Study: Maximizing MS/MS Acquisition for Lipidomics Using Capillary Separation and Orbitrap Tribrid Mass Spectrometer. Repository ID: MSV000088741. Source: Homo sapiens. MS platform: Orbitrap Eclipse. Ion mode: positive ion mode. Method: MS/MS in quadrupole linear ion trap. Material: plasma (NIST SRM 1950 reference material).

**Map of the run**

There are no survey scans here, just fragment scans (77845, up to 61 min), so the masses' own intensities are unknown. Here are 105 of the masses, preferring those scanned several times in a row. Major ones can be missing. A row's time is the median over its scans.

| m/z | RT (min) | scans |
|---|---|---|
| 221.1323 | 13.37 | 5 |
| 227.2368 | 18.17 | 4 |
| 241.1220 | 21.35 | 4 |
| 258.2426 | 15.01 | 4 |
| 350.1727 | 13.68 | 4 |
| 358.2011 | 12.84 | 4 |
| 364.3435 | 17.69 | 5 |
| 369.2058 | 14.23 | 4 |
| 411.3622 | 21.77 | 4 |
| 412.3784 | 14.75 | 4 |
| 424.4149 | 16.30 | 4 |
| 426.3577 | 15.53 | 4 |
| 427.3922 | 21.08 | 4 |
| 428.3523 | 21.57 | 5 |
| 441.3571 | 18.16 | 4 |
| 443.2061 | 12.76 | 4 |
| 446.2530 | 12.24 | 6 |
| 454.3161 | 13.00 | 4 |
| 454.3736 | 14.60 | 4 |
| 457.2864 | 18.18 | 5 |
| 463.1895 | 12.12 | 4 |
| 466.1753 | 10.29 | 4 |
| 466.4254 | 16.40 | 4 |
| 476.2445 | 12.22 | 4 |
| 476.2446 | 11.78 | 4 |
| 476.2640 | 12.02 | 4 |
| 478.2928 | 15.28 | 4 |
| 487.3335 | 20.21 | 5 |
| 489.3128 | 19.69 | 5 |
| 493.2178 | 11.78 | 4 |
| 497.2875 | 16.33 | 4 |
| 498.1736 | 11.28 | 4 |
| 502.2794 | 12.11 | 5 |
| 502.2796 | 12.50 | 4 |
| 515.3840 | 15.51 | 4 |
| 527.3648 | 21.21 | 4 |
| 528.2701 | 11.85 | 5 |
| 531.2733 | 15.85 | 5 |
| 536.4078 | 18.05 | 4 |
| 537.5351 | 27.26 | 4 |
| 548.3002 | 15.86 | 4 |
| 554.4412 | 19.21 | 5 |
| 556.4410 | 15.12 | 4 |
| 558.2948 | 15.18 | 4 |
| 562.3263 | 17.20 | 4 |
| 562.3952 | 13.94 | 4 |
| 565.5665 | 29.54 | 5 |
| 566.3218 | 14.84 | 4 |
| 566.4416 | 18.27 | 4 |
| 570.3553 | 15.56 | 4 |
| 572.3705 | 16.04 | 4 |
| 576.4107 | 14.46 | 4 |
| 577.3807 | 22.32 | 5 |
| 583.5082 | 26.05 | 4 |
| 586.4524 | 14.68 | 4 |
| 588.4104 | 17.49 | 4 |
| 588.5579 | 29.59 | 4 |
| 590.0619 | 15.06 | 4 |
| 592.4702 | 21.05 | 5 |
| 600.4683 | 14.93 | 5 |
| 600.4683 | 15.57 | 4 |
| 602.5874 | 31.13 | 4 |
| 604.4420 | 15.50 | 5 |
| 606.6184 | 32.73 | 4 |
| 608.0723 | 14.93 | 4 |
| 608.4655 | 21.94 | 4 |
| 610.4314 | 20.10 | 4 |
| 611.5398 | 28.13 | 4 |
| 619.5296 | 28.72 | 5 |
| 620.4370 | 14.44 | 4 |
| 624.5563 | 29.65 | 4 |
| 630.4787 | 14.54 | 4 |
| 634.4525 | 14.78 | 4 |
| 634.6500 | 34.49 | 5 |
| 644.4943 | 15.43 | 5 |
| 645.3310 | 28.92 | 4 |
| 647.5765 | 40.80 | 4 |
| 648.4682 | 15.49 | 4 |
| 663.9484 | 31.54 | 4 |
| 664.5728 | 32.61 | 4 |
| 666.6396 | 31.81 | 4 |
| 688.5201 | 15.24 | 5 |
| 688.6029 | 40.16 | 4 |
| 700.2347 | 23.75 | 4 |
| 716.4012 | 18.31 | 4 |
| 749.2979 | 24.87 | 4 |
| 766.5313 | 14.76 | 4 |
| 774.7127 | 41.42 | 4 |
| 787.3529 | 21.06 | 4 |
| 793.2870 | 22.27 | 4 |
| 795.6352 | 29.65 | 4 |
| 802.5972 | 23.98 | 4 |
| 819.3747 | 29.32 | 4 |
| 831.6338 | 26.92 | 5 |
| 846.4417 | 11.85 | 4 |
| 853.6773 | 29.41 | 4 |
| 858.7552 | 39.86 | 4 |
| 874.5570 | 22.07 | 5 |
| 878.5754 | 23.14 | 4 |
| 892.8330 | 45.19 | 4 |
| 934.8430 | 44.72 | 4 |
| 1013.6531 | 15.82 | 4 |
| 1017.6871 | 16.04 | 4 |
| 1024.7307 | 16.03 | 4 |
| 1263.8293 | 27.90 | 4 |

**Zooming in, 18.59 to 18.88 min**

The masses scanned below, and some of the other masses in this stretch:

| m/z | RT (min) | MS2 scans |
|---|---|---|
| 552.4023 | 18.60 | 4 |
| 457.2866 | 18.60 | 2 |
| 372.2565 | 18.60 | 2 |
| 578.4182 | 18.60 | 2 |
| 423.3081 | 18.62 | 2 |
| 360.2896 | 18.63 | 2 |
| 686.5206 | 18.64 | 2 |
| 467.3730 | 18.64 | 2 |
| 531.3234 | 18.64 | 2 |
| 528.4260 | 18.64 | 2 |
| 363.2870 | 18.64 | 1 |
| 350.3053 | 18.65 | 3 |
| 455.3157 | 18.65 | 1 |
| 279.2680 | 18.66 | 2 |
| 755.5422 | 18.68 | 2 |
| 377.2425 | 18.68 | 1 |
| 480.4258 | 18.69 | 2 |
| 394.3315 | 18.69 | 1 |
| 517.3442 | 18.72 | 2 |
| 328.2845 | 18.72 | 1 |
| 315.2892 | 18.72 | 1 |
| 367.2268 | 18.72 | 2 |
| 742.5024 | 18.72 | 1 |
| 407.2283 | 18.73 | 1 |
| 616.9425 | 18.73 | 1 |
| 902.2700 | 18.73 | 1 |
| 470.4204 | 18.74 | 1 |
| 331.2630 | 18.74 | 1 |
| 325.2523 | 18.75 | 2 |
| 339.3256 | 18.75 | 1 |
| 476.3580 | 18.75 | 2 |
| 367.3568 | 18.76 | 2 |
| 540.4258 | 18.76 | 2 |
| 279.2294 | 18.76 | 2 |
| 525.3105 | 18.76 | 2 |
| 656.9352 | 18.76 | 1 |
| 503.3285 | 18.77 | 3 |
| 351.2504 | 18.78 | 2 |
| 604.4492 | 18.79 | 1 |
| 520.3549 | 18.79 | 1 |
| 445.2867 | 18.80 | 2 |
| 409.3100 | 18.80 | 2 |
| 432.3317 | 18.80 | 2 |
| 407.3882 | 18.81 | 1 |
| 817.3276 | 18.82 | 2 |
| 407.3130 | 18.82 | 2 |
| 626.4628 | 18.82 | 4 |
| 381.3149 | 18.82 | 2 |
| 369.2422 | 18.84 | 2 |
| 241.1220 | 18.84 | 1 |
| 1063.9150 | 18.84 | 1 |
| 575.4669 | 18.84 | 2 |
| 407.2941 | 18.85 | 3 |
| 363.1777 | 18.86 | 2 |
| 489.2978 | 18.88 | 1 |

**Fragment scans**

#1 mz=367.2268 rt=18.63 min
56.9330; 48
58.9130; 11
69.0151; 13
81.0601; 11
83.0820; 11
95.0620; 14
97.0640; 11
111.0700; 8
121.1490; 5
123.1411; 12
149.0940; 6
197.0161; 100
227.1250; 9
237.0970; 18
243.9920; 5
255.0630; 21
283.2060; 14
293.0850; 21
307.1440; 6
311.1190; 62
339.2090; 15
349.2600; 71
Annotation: Ion formula probably C24H31O3+. Some main peaks are unassigned, so the spectrum may be mixed.

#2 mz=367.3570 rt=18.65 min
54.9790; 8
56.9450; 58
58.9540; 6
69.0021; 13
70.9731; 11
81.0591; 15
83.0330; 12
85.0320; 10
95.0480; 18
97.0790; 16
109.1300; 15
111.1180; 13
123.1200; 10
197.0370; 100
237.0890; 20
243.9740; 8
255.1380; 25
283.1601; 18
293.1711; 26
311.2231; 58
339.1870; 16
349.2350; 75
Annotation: Ion formula probably C24H47O2+.

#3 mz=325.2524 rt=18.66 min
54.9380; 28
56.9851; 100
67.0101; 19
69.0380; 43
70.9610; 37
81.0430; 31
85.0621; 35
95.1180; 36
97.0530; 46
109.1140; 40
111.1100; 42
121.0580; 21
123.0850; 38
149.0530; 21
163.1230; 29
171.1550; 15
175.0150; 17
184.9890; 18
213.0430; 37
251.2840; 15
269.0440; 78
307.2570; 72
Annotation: No confident match or formula.

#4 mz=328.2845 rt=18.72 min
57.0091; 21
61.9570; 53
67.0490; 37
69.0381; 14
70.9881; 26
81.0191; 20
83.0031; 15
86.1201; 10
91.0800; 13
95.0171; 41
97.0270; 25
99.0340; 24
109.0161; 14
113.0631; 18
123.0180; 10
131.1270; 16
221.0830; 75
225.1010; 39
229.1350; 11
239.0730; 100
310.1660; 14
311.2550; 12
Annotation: Ion formula probably C19H38NO3+. Some main peaks are unassigned, so the spectrum may be mixed.

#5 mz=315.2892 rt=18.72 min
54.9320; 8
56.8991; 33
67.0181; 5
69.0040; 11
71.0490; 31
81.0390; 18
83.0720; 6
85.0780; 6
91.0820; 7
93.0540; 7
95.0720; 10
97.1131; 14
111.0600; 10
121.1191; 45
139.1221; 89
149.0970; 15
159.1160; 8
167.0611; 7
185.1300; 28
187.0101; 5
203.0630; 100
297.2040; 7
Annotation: No confident match or formula.

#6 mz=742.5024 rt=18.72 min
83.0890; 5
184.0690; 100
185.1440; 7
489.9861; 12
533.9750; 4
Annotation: Ion formula probably C40H73NO9P+.

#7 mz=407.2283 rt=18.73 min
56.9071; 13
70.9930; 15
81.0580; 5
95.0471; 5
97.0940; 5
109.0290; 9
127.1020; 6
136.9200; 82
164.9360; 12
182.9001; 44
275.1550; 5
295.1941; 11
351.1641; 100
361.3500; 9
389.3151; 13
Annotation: Precursor loses C4H8 to 351.1641. Ion formula probably C20H39O4S2+. A better scan would help confirm this.

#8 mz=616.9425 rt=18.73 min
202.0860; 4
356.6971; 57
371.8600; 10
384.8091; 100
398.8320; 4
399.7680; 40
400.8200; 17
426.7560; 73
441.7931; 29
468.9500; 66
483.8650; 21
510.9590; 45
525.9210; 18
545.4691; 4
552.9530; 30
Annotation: Reads as inorganic or metal-containing ion. (p = 0.65)

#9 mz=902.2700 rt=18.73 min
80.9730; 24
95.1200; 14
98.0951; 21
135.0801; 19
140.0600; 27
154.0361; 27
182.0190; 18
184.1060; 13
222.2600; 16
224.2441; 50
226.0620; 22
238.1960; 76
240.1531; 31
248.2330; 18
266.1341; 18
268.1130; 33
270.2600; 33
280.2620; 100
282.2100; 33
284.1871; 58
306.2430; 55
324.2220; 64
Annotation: Unassigned.

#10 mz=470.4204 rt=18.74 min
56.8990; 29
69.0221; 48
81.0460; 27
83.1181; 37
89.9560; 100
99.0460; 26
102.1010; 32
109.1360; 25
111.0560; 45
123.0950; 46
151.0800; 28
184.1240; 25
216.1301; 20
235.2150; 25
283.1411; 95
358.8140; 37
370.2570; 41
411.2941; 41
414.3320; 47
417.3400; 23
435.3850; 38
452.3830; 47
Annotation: Ion formula probably C28H56NO4+.

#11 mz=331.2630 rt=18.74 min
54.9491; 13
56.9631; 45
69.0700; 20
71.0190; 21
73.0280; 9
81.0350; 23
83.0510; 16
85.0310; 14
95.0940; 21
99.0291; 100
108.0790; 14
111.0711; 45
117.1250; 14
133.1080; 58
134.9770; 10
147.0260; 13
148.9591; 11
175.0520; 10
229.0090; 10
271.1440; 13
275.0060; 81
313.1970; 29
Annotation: Ion formula probably C22H35O2+. Some main peaks are unassigned, so the spectrum may be mixed.

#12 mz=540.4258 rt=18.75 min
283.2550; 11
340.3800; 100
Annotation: The ion is C31H58NO6+. A better scan would help confirm this.

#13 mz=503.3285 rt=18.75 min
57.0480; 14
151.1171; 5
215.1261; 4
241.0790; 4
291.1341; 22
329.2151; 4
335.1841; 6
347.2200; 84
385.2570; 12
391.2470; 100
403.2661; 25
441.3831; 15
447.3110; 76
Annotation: The ion is C30H48O4P+. A better scan would help confirm this. Some main peaks are unassigned, so the spectrum may be mixed.

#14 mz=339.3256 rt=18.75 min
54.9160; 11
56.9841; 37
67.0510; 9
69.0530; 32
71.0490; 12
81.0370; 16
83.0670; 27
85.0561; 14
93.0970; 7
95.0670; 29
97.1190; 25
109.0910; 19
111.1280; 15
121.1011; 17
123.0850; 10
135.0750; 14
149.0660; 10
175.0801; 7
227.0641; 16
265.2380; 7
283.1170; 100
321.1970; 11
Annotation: Not annotated.

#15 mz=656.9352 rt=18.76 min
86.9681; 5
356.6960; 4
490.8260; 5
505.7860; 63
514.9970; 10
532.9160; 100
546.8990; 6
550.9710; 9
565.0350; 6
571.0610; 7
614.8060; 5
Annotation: Reads as inorganic or metal-containing ion. (p = 0.65)

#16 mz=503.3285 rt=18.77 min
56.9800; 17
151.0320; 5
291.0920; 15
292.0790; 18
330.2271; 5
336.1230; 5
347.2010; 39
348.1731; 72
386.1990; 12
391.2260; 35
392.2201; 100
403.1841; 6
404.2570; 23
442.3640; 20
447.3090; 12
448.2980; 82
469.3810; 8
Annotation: The ion is C30H48O4P+. A better scan would help confirm this. Some main peaks are unassigned, so the spectrum may be mixed.

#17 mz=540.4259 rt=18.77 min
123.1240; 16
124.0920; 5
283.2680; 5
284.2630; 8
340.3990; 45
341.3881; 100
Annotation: The ion is C31H58NO6+. A better scan would help confirm this.

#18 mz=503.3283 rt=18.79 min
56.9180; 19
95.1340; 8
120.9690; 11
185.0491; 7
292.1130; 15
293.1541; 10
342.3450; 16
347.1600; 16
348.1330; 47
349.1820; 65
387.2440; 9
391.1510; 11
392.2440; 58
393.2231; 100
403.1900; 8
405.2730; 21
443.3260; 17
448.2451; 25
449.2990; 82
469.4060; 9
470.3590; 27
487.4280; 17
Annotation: The ion is C30H48O4P+. A better scan would help confirm this. Some main peaks are unassigned, so the spectrum may be mixed.

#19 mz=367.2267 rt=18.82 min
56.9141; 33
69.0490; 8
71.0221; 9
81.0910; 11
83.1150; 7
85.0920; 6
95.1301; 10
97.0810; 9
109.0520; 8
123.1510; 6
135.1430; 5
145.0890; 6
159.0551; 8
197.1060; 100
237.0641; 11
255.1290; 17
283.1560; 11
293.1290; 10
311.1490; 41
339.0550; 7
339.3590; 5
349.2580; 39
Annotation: The ion is C24H31O3+. A better scan would help confirm this. Some main peaks are unassigned, so the spectrum may be mixed.

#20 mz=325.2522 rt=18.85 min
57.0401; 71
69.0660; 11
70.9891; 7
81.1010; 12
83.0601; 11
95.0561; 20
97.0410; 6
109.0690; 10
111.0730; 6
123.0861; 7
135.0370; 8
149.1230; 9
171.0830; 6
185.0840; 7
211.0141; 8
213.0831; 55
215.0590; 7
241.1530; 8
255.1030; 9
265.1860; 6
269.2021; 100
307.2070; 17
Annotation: The ion is C23H33O+. A better scan would help confirm this.

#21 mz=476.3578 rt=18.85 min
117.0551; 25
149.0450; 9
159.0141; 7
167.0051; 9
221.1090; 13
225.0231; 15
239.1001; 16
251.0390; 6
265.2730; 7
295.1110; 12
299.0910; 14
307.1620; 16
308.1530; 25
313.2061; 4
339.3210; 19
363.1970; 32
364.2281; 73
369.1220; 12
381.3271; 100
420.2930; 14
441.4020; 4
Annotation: Precursor loses C4H8 to 420.2930.

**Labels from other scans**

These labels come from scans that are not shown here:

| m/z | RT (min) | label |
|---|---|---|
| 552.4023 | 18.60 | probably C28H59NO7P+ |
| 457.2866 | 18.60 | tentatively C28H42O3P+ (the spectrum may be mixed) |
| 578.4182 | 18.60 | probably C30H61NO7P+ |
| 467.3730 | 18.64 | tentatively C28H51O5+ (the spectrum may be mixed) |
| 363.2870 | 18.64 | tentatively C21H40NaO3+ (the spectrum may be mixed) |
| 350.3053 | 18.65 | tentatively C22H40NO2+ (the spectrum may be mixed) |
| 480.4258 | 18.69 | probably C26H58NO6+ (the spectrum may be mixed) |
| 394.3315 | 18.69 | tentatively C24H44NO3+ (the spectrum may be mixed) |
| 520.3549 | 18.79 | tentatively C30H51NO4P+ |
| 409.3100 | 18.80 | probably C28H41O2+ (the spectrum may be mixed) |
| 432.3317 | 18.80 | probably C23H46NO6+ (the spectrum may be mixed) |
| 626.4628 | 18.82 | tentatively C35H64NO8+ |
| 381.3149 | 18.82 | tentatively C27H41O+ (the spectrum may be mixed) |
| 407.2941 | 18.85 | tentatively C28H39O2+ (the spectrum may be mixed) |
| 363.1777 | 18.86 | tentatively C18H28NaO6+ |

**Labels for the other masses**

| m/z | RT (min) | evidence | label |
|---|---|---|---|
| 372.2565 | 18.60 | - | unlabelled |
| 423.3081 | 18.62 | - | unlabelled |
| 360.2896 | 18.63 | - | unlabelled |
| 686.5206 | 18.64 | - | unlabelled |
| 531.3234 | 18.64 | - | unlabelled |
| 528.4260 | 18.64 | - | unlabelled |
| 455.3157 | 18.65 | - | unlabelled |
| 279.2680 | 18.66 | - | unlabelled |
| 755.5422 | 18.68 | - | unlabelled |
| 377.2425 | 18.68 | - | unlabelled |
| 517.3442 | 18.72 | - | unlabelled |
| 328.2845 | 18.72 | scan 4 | tentatively C19H38NO3+ (the spectrum may be mixed) |
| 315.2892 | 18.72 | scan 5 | unlabelled |
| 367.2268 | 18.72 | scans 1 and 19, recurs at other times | tentatively C24H31O3+ (the spectrum may be mixed) (perhaps background, or a peak's tail) |
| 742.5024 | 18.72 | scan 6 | tentatively C40H73NO9P+ |
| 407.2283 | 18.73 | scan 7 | tentatively C20H39O4S2+ |
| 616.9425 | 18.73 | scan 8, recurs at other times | probably an inorganic or metal-containing ion (perhaps background, or a peak's tail) |
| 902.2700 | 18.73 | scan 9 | unlabelled |
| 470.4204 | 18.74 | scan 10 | tentatively C28H56NO4+ |
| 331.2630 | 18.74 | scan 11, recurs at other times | tentatively C22H35O2+ (the spectrum may be mixed) (perhaps background, or a peak's tail) |
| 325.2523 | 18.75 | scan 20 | probably C23H33O+ |
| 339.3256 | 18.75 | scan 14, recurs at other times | unlabelled (perhaps background, or a peak's tail) |
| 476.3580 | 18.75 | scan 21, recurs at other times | unlabelled (perhaps background, or a peak's tail) |
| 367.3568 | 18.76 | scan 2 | tentatively C24H47O2+ |
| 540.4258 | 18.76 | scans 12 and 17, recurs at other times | probably C31H58NO6+ (perhaps background, or a peak's tail) |
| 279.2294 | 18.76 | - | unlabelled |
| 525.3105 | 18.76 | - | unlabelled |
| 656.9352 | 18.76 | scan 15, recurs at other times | probably an inorganic or metal-containing ion (perhaps background, or a peak's tail) |
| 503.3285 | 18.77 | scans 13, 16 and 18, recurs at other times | probably C30H48O4P+ (the spectrum may be mixed) (perhaps background, or a peak's tail) |
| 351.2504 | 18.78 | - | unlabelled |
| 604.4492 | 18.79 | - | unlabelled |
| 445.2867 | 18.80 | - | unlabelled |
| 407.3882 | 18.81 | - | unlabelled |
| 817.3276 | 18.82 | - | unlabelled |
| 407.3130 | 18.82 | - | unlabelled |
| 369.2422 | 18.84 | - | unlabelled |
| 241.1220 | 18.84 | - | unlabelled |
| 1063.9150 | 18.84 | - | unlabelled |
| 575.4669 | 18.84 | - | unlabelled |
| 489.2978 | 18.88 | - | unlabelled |